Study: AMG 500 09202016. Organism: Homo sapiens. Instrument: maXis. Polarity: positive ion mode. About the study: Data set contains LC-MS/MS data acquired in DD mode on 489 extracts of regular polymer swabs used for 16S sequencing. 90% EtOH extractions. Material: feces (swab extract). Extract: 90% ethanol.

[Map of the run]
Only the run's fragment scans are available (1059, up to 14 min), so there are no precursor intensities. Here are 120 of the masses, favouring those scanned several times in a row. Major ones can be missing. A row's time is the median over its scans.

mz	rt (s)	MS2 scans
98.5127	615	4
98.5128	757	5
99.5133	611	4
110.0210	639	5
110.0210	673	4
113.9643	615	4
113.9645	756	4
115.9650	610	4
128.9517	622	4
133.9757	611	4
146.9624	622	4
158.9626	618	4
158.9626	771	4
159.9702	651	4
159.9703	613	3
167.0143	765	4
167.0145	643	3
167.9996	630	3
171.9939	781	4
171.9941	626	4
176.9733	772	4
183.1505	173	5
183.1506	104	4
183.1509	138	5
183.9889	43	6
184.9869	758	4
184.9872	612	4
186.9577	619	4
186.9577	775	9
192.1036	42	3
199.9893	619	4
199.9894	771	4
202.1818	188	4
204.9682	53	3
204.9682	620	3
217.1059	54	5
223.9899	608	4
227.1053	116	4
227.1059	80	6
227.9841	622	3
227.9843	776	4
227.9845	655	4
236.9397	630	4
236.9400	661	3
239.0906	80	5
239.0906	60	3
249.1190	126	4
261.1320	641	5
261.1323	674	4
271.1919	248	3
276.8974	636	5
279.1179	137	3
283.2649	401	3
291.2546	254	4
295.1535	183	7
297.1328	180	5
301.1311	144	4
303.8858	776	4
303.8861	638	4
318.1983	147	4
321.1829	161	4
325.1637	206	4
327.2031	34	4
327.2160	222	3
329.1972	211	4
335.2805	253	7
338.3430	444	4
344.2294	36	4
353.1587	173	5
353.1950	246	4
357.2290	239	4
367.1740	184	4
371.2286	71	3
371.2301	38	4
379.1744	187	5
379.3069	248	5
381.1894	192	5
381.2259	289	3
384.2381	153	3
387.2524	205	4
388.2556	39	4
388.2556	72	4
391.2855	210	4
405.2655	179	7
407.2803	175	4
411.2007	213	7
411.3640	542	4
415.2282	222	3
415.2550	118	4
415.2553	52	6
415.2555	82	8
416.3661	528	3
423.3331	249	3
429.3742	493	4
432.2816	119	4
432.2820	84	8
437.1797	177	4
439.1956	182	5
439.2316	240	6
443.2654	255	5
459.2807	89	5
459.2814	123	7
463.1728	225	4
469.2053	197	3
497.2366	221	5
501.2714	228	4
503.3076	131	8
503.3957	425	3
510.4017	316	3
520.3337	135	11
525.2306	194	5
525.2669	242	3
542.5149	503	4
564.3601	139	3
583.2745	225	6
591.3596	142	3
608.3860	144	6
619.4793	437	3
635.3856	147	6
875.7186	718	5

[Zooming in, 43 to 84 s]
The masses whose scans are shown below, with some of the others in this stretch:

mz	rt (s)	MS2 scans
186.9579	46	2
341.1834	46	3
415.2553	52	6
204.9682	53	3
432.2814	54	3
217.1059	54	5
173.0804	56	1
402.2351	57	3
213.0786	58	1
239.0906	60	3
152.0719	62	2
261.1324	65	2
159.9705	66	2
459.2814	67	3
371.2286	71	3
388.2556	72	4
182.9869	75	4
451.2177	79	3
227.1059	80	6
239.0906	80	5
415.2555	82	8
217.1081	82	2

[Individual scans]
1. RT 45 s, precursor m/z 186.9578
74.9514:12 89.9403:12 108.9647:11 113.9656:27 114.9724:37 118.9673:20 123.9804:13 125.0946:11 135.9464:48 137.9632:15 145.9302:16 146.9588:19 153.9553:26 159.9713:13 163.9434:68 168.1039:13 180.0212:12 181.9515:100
Likely inorganic or metal-containing ion.

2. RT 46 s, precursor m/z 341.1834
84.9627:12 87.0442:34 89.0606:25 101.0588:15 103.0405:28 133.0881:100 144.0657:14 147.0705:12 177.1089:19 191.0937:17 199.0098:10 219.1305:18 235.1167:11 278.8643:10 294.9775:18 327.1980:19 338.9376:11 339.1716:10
By mass alone: 144.0657 C6H10NO3+, 103.0405 C4H7O3+, 89.0606 C4H9O2+, 87.0442 C4H7O2+. Commonly read as 89.0606 (polyethylene glycol unit), though other structures fit.

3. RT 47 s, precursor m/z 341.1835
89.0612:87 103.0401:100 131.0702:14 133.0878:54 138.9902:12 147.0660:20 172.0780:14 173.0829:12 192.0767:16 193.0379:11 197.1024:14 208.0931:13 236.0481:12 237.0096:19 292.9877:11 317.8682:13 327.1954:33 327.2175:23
By mass alone: 133.0878 C6H13O3+, 103.0401 C4H7O3+, 89.0612 C4H9O2+. Commonly read as 133.0878 (polyethylene glycol unit), 89.0612 (polyethylene glycol unit), though other structures fit.

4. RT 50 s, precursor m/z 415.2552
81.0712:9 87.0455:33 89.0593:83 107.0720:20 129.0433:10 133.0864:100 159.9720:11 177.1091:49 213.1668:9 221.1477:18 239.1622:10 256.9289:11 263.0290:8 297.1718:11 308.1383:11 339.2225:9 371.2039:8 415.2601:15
Likely Nonaethylene glycol, OCCOCCOCCOCCOCCOCCOCCOCCOCCO (C18H38O10, [M+H]+).
Candidates for C18H38O10 [M+H]+, with the chance of each:
  Nonaethylene glycol, OCCOCCOCCOCCOCCOCCOCCOCCOCCO, p=79%
  COCOCOCCCOCOCCCOCOCCCOCCOCCO, p=3%
  none of these, p=18%
Assigned peaks:
  81.0712 C6H9+
  87.0455 C4H7O2+
  89.0593 C4H9O2+
  107.0720 C4H11O3+
  133.0864 C6H13O3+
  297.1718 C16H25O5+
  415.2601 C18H39O10+ (precursor)

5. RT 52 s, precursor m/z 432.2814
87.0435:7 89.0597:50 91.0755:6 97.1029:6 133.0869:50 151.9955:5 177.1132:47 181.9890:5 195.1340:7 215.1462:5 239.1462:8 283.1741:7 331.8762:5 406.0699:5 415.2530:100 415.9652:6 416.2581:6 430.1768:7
Comes out with scan 4, and the two masses fit one molecule, C18H38O10, as [M+H]+ there and [M+NH4]+ here. That would make the ion C18H42NO10+.
Assigned peaks:
  89.0597 C4H9O2+
  91.0755 C4H11O2+
  97.1029 C7H13+
  133.0869 C6H13O3+
  177.1132 C8H17O4+

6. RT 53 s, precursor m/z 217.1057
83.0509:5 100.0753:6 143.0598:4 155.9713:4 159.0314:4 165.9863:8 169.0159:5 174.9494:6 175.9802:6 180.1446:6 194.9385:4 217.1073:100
Best ion formula, uncertain: C10H17O5+. This scan alone may not settle the call.

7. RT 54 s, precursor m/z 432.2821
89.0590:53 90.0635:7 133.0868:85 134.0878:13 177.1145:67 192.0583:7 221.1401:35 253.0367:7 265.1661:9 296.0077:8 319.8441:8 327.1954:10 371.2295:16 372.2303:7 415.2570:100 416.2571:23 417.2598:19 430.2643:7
Comes out with scan 4, and together they fit one molecule, C18H38O10, as [M+H]+ there and [M+NH4]+ here. That would make the ion C18H42NO10+.
Assigned peaks:
  133.0868 C6H13O3+
  177.1145 C8H17O4+
  221.1401 C10H21O5+
  371.2295 C16H35O9+ (loss of C2H7NO)
  415.2570 C18H39O10+ (loss of NH3)

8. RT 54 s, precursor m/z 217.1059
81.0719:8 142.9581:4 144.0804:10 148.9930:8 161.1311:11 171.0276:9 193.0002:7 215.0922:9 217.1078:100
Best ion formula, uncertain: C10H17O5+. This scan alone may not settle the call.

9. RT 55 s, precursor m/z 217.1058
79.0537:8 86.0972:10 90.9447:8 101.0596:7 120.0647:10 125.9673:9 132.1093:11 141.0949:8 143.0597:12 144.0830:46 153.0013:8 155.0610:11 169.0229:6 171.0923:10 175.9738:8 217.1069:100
Best ion formula, uncertain: C9H14N4NaO+. This scan alone may not settle the call.

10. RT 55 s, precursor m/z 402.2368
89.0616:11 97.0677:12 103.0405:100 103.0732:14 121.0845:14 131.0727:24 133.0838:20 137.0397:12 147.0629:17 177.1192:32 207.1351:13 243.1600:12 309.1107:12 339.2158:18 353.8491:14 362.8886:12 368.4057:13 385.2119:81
Best ion formula, uncertain: C20H33N3NaO4+.
Assigned peaks:
  103.0405 C4H7O3+
  207.1351 C8H19N2O4+
  243.1600 C13H23O4+
  385.2119 C20H30N2NaO4+ (loss of NH3)

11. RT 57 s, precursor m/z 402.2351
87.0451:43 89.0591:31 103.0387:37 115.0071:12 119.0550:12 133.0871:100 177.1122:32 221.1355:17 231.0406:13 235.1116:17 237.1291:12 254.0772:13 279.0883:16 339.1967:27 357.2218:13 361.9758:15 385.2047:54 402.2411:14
Best ion formula, uncertain: C20H33N3NaO4+. This scan alone may not settle the call.
Assigned peaks:
  87.0451 C4H7O2+
  231.0406 C9H8N2NaO4+
  237.1291 C17H17O+
  402.2411 C20H33N3NaO4+ (precursor)

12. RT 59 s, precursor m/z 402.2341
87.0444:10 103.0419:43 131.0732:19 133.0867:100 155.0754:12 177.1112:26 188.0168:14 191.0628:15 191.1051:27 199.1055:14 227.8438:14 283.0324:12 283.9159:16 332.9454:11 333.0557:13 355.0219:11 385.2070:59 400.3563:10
Best ion formula, uncertain: C20H33N3NaO4+. This scan alone may not settle the call.
Assigned peaks:
  87.0444 C4H7O2+
  103.0419 C7H5N+•
  131.0732 C9H9N+•
  191.0628 C13H7N2+
  199.1055 C7H16N2NaO3+

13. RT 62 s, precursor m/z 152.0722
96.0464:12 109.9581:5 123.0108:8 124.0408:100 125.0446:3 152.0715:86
Precursor loses C2H4 to 124.0408. By mass alone: 124.0408 C6H6NO2+.

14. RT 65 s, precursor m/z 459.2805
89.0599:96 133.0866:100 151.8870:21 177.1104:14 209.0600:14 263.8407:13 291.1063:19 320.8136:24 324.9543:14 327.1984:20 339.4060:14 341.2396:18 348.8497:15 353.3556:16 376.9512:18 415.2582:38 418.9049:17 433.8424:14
Likely decaethylene glycol, OCCOCCOCCOCCOCCOCCOCCOCCOCCOCCO (C20H42O11, [M+H]+).

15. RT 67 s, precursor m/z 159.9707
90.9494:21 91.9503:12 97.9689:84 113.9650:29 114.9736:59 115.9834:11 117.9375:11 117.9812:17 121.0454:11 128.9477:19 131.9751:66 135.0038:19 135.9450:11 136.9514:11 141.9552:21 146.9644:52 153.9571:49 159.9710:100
Likely inorganic or metal-containing ion.

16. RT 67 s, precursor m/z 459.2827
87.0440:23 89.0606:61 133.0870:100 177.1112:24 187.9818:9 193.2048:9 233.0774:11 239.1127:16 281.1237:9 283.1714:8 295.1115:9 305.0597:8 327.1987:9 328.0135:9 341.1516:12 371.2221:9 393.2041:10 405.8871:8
[M+H]+ of C20H42O11; best candidate, uncertain: decaethylene glycol, OCCOCCOCCOCCOCCOCCOCCOCCOCCOCCO.
Candidates for C20H42O11 [M+H]+, with the chance of each:
  decaethylene glycol, OCCOCCOCCOCCOCCOCCOCCOCCOCCOCCO, p=63%
  none of these, p=37%
Assigned peaks:
  87.0440 C4H7O2+
  89.0606 C4H9O2+
  133.0870 C6H13O3+
  239.1127 C9H19O7+

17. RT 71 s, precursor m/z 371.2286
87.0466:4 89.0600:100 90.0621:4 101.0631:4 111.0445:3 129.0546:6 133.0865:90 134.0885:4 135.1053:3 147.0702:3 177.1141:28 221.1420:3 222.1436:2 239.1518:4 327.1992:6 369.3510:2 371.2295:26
Likely Octaethylene glycol, OCCOCCOCCOCCOCCOCCOCCOCCO (C16H34O9, [M+H]+).
Candidates for C16H34O9 [M+H]+, with the chance of each:
  Octaethylene glycol, OCCOCCOCCOCCOCCOCCOCCOCCO, p=89%
  none of these, p=11%
Assigned peaks:
  89.0600 C4H9O2+
  129.0546 C6H9O3+
  133.0865 C6H13O3+
  177.1141 C8H17O4+
  239.1518 C10H23O6+
  371.2295 C16H35O9+ (precursor)

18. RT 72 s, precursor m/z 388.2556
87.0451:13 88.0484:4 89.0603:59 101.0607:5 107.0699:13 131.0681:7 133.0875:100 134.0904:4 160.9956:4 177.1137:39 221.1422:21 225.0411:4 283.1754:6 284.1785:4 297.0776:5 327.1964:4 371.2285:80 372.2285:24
Appears at about the same time as scan 17, and together they fit one molecule, C16H34O9, as [M+H]+ there and [M+NH4]+ here. Likely Octaethylene glycol, OCCOCCOCCOCCOCCOCCOCCOCCO (C16H34O9, [M+NH4]+). Class: Organooxygen compounds.
Candidates for C16H34O9 [M+NH4]+, with the chance of each:
  Octaethylene glycol, OCCOCCOCCOCCOCCOCCOCCOCCO, p=87%
  none of these, p=13%
Assigned peaks:
  87.0451 C4H7O2+
  89.0603 C4H9O2+
  101.0607 C5H9O2+
  107.0699 C4H11O3+
  133.0875 C6H13O3+
  177.1137 C8H17O4+
  283.1754 C12H27O7+
  371.2285 C16H35O9+ (loss of NH3)

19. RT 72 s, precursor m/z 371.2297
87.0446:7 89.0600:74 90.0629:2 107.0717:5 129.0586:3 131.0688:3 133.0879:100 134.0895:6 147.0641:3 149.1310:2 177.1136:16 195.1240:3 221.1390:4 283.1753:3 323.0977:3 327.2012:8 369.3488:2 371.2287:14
Likely Octaethylene glycol, OCCOCCOCCOCCOCCOCCOCCOCCO (C16H34O9, [M+H]+). Class: Organooxygen compounds.
Candidates for C16H34O9 [M+H]+, with the chance of each:
  Octaethylene glycol, OCCOCCOCCOCCOCCOCCOCCOCCO, p=90%
  none of these, p=10%
Assigned peaks:
  87.0446 C4H7O2+
  89.0600 C4H9O2+
  107.0717 C4H11O3+
  133.0879 C6H13O3+
  177.1136 C8H17O4+
  221.1390 C10H21O5+
  371.2287 C16H35O9+ (precursor)

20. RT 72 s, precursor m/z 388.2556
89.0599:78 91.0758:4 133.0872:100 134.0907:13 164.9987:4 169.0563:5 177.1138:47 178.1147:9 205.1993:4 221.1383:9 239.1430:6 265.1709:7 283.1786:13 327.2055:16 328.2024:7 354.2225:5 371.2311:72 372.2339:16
Comes out with scan 17, and the two masses fit one molecule, C16H34O9, as [M+H]+ there and [M+NH4]+ here. Likely Octaethylene glycol, OCCOCCOCCOCCOCCOCCOCCOCCO (C16H34O9, [M+NH4]+). Class: Organooxygen compounds.
Candidates for C16H34O9 [M+NH4]+, with the chance of each:
  Octaethylene glycol, OCCOCCOCCOCCOCCOCCOCCOCCO, p=87%
  none of these, p=13%
Assigned peaks:
  89.0599 C4H9O2+
  91.0758 C4H11O2+
  133.0872 C6H13O3+
  177.1138 C8H17O4+
  283.1786 C12H27O7+
  327.2055 C14H31O8+ (loss of C2H7NO)
  371.2311 C16H35O9+ (loss of NH3)

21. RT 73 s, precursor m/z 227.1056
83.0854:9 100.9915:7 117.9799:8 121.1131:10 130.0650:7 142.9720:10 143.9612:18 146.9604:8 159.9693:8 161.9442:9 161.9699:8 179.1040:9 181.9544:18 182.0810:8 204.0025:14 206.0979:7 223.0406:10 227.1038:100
Precursor loses CH4S to 179.1040. By mass alone: 83.0854 C6H11+.

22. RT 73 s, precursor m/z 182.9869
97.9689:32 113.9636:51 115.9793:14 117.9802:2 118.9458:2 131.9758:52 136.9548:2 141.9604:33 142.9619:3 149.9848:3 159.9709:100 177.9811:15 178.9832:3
Likely inorganic or metal-containing ion.

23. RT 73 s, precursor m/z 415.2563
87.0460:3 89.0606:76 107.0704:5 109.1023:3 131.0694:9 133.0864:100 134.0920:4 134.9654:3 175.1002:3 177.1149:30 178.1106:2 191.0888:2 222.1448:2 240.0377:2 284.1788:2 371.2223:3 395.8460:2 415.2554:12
Likely Nonaethylene glycol, OCCOCCOCCOCCOCCOCCOCCOCCOCCO (C18H38O10, [M+H]+). This scan alone may not settle the call.
Candidates for C18H38O10 [M+H]+, with the chance of each:
  Nonaethylene glycol, OCCOCCOCCOCCOCCOCCOCCOCCOCCO, p=75%
  OCCOCCOCCOCC(COCCO)COCCOCCOCCO, p=3%
  none of these, p=22%
Assigned peaks:
  89.0606 C4H9O2+
  107.0704 C4H11O3+
  133.0864 C6H13O3+
  415.2554 C18H39O10+ (precursor)

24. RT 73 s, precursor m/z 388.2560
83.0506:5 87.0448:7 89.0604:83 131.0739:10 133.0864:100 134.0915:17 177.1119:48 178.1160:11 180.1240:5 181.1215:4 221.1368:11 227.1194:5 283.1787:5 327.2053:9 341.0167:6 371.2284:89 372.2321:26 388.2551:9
Comes out with scan 17, and the two masses fit one molecule, C16H34O9, as [M+H]+ there and [M+NH4]+ here. Likely Octaethylene glycol, OCCOCCOCCOCCOCCOCCOCCOCCO (C16H34O9, [M+NH4]+). Class: Organooxygen compounds.
Candidates for C16H34O9 [M+NH4]+, with the chance of each:
  Octaethylene glycol, OCCOCCOCCOCCOCCOCCOCCOCCO, p=87%
  none of these, p=13%
Assigned peaks:
  83.0506 C5H7O+
  87.0448 C4H7O2+
  89.0604 C4H9O2+
  133.0864 C6H13O3+
  180.1240 C7H18NO4+
  283.1787 C12H27O7+
  327.2053 C14H31O8+ (loss of C2H7NO)
  371.2284 C16H35O9+ (loss of NH3)
  388.2551 C16H38NO9+ (precursor)

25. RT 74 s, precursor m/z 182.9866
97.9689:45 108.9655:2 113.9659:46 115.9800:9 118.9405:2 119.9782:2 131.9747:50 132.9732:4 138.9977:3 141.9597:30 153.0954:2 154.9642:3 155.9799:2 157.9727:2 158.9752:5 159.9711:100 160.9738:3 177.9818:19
Likely inorganic or metal-containing ion.

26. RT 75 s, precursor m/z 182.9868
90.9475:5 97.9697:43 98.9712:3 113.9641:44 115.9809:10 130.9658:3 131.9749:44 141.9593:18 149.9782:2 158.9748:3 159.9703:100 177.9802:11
Likely inorganic or metal-containing ion.

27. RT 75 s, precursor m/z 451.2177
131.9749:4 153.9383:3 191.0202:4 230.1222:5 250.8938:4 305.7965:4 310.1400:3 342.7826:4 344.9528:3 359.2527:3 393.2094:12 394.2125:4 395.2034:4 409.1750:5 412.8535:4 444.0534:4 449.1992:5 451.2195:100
Precursor loses C3H6 to 409.1750.

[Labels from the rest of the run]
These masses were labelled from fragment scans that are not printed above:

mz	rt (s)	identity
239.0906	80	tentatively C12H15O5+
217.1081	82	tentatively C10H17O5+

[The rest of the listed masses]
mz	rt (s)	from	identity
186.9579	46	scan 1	probably an inorganic or metal-containing ion
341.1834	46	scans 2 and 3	unlabelled
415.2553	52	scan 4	likely Nonaethylene glycol, C18H38O10 [M+H]+, usually a lab contaminant
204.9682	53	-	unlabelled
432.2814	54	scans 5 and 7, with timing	probably [M+NH4]+ of the molecule that gives 415.2553 (likely Nonaethylene glycol), usually a lab contaminant
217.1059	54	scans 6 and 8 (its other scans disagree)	tentatively C10H17O5+
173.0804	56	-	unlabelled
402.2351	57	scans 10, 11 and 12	tentatively C20H33N3NaO4+
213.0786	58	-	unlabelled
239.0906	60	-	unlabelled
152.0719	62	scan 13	unlabelled
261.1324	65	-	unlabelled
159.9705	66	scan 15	probably an inorganic or metal-containing ion
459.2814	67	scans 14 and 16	likely decaethylene glycol, C20H42O11 [M+H]+, usually a lab contaminant
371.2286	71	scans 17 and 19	likely Octaethylene glycol, C16H34O9 [M+H]+, usually a lab contaminant
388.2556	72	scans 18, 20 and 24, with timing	probably [M+NH4]+ of the molecule that gives 371.2286 (likely Octaethylene glycol), usually a lab contaminant
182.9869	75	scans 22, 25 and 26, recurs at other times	probably an inorganic or metal-containing ion (perhaps background, or a peak's tail)
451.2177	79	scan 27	unlabelled
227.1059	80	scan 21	unlabelled
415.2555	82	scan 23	likely Nonaethylene glycol, C18H38O10 [M+H]+, usually a lab contaminant

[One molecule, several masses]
- At 52 s, 2 masses probably come from one molecule, likely Nonaethylene glycol (C18H38O10), usually a lab contaminant: 415.2553 [M+H]+ and 432.2814 [M+NH4]+.
- At 71 s, 2 masses probably come from one molecule, likely Octaethylene glycol (C16H34O9), usually a lab contaminant: 371.2286 [M+H]+ and 388.2556 [M+NH4]+.